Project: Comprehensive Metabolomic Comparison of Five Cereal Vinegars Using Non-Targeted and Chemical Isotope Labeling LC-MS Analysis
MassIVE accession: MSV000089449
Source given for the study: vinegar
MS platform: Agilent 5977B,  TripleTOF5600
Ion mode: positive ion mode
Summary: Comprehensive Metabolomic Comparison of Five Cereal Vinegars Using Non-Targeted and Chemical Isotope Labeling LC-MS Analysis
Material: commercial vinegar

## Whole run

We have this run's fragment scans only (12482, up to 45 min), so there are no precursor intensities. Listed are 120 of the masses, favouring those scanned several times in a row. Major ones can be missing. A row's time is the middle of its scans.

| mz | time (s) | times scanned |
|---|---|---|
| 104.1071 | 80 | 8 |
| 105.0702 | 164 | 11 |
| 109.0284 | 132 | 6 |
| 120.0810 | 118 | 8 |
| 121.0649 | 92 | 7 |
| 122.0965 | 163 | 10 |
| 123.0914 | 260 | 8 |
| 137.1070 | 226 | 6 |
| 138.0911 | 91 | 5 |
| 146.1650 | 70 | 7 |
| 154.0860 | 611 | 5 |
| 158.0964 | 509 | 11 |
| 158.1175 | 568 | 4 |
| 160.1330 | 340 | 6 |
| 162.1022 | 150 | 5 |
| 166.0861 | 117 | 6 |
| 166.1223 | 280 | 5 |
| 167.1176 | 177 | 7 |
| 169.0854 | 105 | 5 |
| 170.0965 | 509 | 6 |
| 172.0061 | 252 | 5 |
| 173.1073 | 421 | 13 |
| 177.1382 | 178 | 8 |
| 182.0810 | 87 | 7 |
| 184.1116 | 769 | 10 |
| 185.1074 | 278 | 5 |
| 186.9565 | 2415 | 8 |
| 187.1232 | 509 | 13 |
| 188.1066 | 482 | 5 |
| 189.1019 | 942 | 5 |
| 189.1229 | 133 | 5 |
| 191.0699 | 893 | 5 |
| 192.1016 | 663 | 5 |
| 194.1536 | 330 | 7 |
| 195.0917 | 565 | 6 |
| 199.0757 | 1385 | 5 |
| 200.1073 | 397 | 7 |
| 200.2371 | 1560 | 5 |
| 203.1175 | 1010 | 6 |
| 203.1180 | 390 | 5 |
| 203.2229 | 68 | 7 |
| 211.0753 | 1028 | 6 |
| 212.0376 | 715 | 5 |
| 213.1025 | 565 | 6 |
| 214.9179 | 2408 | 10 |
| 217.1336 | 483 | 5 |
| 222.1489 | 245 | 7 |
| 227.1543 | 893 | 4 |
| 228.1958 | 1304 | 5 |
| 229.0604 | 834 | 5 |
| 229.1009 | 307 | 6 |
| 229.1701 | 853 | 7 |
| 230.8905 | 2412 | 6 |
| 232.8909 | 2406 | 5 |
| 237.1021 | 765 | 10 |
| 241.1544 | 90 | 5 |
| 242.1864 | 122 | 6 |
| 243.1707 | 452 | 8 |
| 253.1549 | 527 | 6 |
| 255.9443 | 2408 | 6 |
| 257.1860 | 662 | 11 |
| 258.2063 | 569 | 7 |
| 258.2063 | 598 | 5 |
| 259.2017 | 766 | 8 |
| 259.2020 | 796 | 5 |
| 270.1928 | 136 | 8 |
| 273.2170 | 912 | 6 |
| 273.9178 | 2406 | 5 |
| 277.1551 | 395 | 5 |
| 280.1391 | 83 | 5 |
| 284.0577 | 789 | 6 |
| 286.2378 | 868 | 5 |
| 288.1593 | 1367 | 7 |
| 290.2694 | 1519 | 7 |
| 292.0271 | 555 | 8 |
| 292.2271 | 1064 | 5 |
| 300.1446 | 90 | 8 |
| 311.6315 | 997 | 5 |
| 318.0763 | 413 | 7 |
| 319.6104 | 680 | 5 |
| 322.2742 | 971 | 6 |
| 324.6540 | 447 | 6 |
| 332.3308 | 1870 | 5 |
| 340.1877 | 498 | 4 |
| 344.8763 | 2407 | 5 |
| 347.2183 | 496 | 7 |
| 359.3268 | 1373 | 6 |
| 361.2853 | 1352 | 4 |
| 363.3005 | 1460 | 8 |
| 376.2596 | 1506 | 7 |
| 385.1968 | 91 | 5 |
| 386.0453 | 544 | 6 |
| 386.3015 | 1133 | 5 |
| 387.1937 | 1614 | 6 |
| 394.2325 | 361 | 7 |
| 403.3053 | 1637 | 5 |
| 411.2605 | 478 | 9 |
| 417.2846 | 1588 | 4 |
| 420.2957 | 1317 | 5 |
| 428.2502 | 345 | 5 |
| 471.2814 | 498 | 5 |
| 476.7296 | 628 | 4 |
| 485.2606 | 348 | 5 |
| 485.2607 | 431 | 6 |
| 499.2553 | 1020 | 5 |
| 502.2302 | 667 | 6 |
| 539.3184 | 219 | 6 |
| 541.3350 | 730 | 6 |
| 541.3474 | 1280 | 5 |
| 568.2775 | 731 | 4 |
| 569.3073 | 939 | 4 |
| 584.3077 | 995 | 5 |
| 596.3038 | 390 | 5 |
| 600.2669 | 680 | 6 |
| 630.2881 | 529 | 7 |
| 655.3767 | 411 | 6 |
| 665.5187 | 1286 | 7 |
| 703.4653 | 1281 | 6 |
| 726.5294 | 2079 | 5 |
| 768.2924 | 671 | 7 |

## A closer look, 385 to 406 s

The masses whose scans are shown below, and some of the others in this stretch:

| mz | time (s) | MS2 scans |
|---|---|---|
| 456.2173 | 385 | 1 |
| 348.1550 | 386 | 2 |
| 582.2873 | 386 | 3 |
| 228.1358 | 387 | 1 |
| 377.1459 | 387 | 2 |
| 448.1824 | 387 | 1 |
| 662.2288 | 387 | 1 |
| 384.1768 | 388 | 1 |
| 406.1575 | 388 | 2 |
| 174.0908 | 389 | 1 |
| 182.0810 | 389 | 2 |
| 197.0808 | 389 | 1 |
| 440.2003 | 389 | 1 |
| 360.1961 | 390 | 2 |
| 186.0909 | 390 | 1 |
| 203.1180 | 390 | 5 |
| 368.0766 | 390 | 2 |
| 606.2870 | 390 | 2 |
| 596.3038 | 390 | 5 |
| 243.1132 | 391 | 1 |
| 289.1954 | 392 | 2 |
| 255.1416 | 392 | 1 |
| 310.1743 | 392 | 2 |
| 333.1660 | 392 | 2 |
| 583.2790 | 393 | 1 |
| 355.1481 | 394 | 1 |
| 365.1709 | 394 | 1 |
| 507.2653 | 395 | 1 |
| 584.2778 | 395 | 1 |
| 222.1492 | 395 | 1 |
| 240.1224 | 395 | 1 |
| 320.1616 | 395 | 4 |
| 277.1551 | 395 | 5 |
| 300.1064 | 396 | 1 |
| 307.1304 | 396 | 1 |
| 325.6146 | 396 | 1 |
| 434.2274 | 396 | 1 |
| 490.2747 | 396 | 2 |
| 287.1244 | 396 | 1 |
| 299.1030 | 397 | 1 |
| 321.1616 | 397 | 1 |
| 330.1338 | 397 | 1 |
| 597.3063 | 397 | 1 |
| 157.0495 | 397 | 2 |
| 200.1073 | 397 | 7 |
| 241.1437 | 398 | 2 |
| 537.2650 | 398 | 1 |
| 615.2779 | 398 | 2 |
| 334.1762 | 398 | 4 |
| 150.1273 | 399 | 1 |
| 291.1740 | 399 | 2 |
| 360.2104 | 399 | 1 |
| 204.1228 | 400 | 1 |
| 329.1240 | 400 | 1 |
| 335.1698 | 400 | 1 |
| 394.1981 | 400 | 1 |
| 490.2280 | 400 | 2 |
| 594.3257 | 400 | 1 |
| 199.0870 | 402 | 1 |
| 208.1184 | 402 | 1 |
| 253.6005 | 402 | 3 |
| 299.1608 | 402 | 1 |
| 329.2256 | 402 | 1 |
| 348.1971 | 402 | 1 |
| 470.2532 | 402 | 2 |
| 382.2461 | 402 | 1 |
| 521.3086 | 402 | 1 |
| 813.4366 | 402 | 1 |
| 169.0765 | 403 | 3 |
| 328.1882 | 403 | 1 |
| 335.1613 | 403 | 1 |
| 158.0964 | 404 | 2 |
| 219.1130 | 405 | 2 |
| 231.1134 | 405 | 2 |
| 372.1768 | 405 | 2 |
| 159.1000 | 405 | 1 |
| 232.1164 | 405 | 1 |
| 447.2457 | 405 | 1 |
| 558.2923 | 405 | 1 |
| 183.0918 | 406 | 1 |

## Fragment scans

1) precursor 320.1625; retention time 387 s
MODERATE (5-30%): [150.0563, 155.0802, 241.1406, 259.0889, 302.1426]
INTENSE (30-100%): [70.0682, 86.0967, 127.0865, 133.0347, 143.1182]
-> Likely formula C13H25N3O4S ([M+H]+, ion C13H26N3O4S+).
Fragment ions: 86.0967: C5H12N+; 127.0865: C6H11N2O+; 143.1182: C7H15N2O+; 150.0563: C8H8NO2+; 259.0889: C11H17NO4S+•
Chance of each structure for C13H25N3O4S [M+H]+: Ala-Val-Met, CSCCC(NC(=O)C(NC(=O)C(C)N)C(C)C)C(=O)O: 10%; Gly-Leu-Met, CSCCC(NC(=O)C(CC(C)C)NC(=O)CN)C(=O)O: 8%; Val-Ala-Met, CSCCC(NC(=O)C(C)NC(=O)C(N)C(C)C)C(=O)O: 8%; Gly-Ile-Met, CCC(C)C(NC(=O)CN)C(=O)NC(CCSC)C(=O)O: 8%; Leu-Gly-Met, CSCCC(NC(=O)CNC(=O)C(N)CC(C)C)C(=O)O: 7%; not listed: 59%

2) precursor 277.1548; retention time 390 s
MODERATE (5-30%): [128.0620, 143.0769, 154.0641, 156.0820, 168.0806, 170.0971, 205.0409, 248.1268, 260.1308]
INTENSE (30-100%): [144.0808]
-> Likely formula C15H20N2O3 ([M+H]+, ion C15H21N2O3+).
Fragment ions: 144.0808: C10H10N+; 156.0820: C11H10N+; 168.0806: C12H10N+; 170.0971: C12H12N+

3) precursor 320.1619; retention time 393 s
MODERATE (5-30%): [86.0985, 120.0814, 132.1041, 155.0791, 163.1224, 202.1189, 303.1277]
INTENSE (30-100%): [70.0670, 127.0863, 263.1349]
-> Ion formula probably C16H22N3O4+. A better scan would help confirm this. Some main peaks are unassigned, so the spectrum may be mixed.

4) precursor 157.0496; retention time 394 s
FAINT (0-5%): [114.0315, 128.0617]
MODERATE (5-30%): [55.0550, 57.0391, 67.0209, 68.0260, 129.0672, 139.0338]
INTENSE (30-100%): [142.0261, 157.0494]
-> Ion formula probably C7H9O4+. The call may need more than this one scan.
Fragment ions: 55.0550: C4H7+; 142.0261: C6H6O4+•; 157.0494: C7H9O4+ (precursor)

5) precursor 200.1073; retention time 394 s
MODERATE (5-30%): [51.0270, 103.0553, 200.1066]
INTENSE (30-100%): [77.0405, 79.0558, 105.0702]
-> Ion formula probably C13H14NO+. The call may need more than this one scan.
Fragment ions: 103.0553: C8H7+; 105.0702: C8H9+; 200.1066: C13H14NO+ (precursor)

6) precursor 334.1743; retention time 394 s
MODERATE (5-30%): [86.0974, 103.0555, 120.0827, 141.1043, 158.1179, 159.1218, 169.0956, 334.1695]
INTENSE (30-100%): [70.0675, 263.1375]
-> Ion formula probably C17H24N3O4+. A better scan would help confirm this.

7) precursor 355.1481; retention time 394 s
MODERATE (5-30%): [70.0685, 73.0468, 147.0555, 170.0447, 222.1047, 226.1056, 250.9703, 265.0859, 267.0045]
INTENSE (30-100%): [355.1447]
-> Losses from the precursor: C5H7NO3 to 226.1056.

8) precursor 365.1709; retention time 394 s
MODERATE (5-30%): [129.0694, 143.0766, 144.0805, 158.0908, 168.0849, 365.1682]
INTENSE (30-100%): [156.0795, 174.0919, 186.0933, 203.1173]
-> Likely formula C18H24N2O6 ([M+H]+, ion C18H25N2O6+).
Fragment ions: 129.0694: C10H9+; 144.0805: C10H10N+; 174.0919: C11H12NO+; 203.1173: C12H15N2O+; 365.1682: C18H25N2O6+ (precursor)

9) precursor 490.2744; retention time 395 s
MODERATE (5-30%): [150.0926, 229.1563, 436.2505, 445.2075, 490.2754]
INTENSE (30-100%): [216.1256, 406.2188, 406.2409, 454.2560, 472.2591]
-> Losses from the precursor: 2 H2O to 454.2560. Small ions: 150.0926 C9H12NO+.

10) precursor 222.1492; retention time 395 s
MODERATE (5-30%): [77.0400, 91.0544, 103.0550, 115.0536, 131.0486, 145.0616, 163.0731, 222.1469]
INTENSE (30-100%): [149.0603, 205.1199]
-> Ion formula probably C13H20NO2+. The call may need more than this one scan.
Fragment ions: 91.0544: C7H7+; 103.0550: C8H7+; 115.0536: C9H7+; 149.0603: C9H9O2+; 222.1469: C13H20NO2+ (precursor)

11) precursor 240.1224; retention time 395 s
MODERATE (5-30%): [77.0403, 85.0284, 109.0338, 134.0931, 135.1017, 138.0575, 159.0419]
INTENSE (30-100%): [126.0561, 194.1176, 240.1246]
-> Likely formula C12H17NO4 ([M+H]+, ion C12H18NO4+). Likely class: Carboxylic acids and derivatives.
Fragment ions: 85.0284: C4H5O2+; 126.0561: C6H8NO2+; 135.1017: C6H15O3+; 194.1176: C11H16NO2+; 240.1246: C12H18NO4+ (precursor)
Chance of each structure for C12H17NO4 [M+H]+: Cc1c(O)c(=O)ccn1C(CC(C)C)C(=O)O: 14%; Cc1cc(O)cc(=O)n1C(CC(C)C)C(=O)O: 10%; CCC(C)C(C(=O)O)n1ccc(=O)c(O)c1C: 4%; not listed: 72%

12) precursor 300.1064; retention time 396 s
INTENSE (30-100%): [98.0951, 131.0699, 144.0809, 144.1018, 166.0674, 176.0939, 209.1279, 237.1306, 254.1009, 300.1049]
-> Ion formula probably C16H15N2O4+. What was isolated is the M+1 isotope of that ion.

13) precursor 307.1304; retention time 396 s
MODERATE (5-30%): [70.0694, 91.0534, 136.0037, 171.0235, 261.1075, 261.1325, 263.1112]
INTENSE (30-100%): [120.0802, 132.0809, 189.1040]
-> Ion formula probably C15H19N2O5+. A better scan would help confirm this.
Fragment ions: 91.0534: C7H7+; 120.0802: C8H10N+; 132.0809: C9H10N+; 189.1040: C11H13N2O+

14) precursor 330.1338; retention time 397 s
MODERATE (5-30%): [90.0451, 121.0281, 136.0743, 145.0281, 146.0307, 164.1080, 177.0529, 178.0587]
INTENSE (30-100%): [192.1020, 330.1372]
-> Likely formula C18H19NO5 ([M+H]+, ion C18H20NO5+).
Fragment ions: 121.0281: C7H5O2+; 145.0281: C9H5O2+; 164.1080: C10H14NO+; 192.1020: C11H14NO2+; 330.1372: C18H20NO5+ (precursor)

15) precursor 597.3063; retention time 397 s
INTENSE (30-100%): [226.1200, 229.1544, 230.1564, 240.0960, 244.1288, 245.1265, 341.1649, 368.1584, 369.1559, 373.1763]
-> Unknown.

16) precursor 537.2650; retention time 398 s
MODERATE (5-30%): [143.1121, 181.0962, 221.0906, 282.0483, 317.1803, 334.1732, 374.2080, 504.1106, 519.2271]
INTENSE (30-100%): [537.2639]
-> No annotation.

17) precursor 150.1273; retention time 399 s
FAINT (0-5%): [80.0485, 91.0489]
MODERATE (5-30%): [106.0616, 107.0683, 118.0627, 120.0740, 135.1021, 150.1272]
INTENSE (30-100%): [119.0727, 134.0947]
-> Ion formula C10H16N+; adduct and structure open. Some main peaks are unassigned, so the spectrum may be mixed.

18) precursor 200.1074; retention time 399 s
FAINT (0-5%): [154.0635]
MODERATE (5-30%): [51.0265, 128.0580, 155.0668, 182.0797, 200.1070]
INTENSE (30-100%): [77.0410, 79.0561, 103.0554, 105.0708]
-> Small ions: 105.0708 C8H9+, 103.0554 C8H7+.

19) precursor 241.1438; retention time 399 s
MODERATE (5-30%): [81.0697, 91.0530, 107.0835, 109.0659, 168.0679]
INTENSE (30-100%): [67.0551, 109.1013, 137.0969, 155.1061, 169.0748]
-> Ion formula probably C13H21O4+. The call may need more than this one scan.
Fragment ions: 67.0551: C5H7+; 81.0697: C6H9+; 109.0659: C7H9O+; 109.1013: C8H13+; 137.0969: C9H13O+; 155.1061: C9H15O2+

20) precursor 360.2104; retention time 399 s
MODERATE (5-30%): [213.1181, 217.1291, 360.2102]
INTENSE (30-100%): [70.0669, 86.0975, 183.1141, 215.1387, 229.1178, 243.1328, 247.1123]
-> Small ions: 86.0975 C5H12N+. Possible markers: 86.0975 (leucine or isoleucine immonium).

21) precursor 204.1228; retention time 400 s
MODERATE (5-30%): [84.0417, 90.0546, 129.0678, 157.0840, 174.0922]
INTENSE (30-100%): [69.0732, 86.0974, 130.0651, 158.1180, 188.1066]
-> Ion formula C9H18NO4+; adduct and structure open.

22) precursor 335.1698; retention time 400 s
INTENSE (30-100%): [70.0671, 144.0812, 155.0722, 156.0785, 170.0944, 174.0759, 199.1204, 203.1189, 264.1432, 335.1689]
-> Small ions: 144.0812 C10H10N+.

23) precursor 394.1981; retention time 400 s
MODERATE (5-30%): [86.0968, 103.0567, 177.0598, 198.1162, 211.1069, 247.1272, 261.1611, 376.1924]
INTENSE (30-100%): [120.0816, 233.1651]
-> Small ions: 120.0816 C8H10N+, 86.0968 C5H12N+. Possible markers: 120.0816 (phenylalanine immonium), 86.0968 (leucine or isoleucine immonium).

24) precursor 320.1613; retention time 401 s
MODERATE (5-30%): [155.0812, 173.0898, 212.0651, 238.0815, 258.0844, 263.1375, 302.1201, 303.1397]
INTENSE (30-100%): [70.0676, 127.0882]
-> Ion formula C16H22N3O4+; adduct and structure open. A better scan would help confirm this. Some main peaks are unassigned, so the spectrum may be mixed.

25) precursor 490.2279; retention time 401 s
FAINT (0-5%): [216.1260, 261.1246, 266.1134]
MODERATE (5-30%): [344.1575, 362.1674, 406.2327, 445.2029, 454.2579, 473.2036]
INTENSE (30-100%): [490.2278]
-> Likely formula C21H33N5O7 ([M+Na]+, ion C21H33N5NaO7+). Likely class: Polypeptides. This ion alone may not settle the call.
Fragment ions: 216.1260: C11H14N5+; 473.2036: C21H30N4NaO7+; 490.2278: C21H33N5NaO7+ (precursor)

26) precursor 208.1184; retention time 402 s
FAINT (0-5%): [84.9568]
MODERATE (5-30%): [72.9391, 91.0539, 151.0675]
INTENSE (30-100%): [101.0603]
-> Candidate ion formulas, none certain: C8H18NO5+, score 0.45.

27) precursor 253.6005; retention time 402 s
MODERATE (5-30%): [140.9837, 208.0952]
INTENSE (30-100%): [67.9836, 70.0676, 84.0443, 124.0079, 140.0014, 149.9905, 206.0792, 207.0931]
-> Unknown.

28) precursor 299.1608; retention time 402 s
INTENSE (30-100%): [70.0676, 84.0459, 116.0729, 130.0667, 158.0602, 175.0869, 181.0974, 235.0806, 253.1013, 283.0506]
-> Small ions: 130.0667 C9H8N+. Possible markers: 130.0667 (indole methylene).

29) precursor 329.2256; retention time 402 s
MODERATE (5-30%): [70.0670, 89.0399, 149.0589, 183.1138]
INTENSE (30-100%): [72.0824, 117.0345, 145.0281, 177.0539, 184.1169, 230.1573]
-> Small ions: 89.0399 C7H5+.

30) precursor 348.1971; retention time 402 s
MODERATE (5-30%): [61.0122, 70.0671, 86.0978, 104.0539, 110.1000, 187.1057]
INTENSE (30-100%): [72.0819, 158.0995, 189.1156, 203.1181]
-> Small ions: 86.0978 C5H12N+, 72.0819 C4H10N+. Possible markers: 86.0978 (leucine or isoleucine immonium).

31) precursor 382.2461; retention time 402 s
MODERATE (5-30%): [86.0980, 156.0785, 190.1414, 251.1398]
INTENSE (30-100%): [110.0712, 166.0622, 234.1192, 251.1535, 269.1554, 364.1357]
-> Likely formula C18H31N5O4 ([M+H]+, ion C18H32N5O4+).
Fragment ions: 110.0712: C5H8N3+; 166.0622: C7H8N3O2+; 234.1192: C7H16N5O4+; 251.1398: C13H19N2O3+; 251.1535: C17H19N2+
Chance of each structure for C18H31N5O4 [M+H]+: CC(C)CC(N)C(=O)NC(Cc1cnc[nH]1)C(=O)NC(CC(C)C)C(=O)O: 10%; CCC(C)C(N)C(=O)NC(Cc1cnc[nH]1)C(=O)NC(CC(C)C)C(=O)O: 9%; CC(C)CC(N)C(=O)NC(CC(C)C)C(=O)NC(Cc1cnc[nH]1)C(=O)O: 8%; CCC(C)C(NC(=O)C(Cc1cnc[nH]1)NC(=O)C(N)CC(C)C)C(=O)O: 7%; CCC(C)C(N)C(=O)NC(Cc1cnc[nH]1)C(=O)NC(C(=O)O)C(C)CC: 7%; not listed: 59%

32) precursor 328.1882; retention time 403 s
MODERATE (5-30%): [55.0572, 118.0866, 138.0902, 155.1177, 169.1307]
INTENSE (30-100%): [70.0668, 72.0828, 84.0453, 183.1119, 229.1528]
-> Ion formula C15H26N3O5+; adduct and structure open. A better scan would help confirm this.

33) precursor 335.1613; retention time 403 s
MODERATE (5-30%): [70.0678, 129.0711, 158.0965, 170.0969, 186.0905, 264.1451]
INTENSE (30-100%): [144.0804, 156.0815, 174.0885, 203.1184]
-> Losses from the precursor: C5H8O4 to 203.1184. Small ions: 170.0969 C12H12N+, 158.0965 C11H12N+, 156.0815 C11H10N+, 129.0711 C10H9+.

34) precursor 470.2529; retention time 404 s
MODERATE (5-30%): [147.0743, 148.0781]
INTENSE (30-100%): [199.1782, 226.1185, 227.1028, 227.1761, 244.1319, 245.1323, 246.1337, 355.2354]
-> Unassigned.

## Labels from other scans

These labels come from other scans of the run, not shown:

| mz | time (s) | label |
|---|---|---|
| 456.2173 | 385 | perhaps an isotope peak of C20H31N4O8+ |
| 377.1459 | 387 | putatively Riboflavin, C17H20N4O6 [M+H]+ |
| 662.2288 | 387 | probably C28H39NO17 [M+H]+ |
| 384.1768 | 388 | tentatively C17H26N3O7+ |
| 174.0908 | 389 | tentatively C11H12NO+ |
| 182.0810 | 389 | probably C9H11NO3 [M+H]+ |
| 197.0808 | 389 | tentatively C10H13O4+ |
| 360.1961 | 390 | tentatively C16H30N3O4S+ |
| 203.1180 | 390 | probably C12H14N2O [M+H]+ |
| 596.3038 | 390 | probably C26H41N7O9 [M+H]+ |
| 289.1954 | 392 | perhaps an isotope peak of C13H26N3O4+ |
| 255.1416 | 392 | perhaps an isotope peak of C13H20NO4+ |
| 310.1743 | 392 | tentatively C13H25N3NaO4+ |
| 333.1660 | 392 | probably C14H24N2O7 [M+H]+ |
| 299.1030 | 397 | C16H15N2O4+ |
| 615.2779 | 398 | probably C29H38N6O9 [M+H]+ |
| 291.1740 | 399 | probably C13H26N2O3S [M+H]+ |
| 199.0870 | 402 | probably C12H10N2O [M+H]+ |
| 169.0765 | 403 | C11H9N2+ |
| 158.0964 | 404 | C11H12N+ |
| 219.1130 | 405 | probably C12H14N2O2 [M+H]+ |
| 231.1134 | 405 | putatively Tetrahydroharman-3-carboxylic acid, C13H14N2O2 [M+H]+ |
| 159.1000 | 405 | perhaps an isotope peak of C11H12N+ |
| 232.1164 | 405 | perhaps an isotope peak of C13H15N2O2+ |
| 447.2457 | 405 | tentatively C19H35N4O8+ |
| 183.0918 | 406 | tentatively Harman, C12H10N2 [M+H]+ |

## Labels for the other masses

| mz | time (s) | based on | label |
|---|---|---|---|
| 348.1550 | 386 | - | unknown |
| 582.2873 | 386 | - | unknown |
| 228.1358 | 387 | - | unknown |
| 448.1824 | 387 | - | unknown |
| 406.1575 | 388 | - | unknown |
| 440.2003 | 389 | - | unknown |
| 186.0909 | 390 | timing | probably [M+H-NH3]+ of the molecule that gives 203.1180 (C12H14N2O) |
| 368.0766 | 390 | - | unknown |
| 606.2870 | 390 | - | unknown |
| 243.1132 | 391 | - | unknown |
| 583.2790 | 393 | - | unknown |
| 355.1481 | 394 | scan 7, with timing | probably [M+Na]+ of the molecule that gives 333.1660 (C14H24N2O7) |
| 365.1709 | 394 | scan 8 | probably C18H24N2O6 [M+H]+ |
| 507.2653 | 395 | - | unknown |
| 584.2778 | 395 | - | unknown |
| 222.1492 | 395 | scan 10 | tentatively C13H20NO2+ |
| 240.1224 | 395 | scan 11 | probably C12H17NO4 [M+H]+ |
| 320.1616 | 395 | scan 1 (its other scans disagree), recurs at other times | probably C13H25N3O4S [M+H]+ (perhaps background, or a peak's tail) |
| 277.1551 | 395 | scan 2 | probably C15H20N2O3 [M+H]+ |
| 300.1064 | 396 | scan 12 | perhaps an isotope peak of C16H15N2O4+ |
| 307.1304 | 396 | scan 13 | tentatively C15H19N2O5+ |
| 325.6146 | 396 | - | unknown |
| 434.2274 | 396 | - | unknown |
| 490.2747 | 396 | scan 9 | unknown |
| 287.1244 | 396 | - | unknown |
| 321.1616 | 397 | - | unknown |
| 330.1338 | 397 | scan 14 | probably C18H19NO5 [M+H]+ |
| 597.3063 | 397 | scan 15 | unknown |
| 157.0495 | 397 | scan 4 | tentatively C7H9O4+ |
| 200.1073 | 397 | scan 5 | tentatively C13H14NO+ |
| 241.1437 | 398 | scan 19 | tentatively C13H21O4+ |
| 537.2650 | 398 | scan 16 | unknown |
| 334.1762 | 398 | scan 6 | tentatively C17H24N3O4+ |
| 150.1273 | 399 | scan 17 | probably C10H16N+ (the spectrum may be mixed) |
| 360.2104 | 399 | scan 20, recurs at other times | unknown (perhaps background, or a peak's tail) |
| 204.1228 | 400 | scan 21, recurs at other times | probably C9H18NO4+ (perhaps background, or a peak's tail) |
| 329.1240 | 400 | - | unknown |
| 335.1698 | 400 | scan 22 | unknown |
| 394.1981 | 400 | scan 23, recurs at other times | unknown (perhaps background, or a peak's tail) |
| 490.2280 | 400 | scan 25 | probably C21H33N5O7 [M+Na]+ |
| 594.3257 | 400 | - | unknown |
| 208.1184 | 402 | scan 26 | unknown |
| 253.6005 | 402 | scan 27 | unknown |
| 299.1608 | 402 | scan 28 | unknown |
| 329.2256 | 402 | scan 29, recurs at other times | unknown (perhaps background, or a peak's tail) |
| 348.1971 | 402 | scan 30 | unknown |
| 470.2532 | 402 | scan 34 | unknown |
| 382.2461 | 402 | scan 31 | probably C18H31N5O4 [M+H]+ |
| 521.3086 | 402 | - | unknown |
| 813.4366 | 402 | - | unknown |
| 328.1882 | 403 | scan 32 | probably C15H26N3O5+ |
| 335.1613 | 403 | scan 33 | unknown |
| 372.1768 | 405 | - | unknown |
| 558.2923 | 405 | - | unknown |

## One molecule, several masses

- At 390 s, 2 masses probably come from one molecule, C12H14N2O: 203.1180 [M+H]+ and 186.0909 [M+H-NH3]+.
- At 392 s, 2 masses probably come from one molecule, C14H24N2O7: 333.1660 [M+H]+ and 355.1481 [M+Na]+.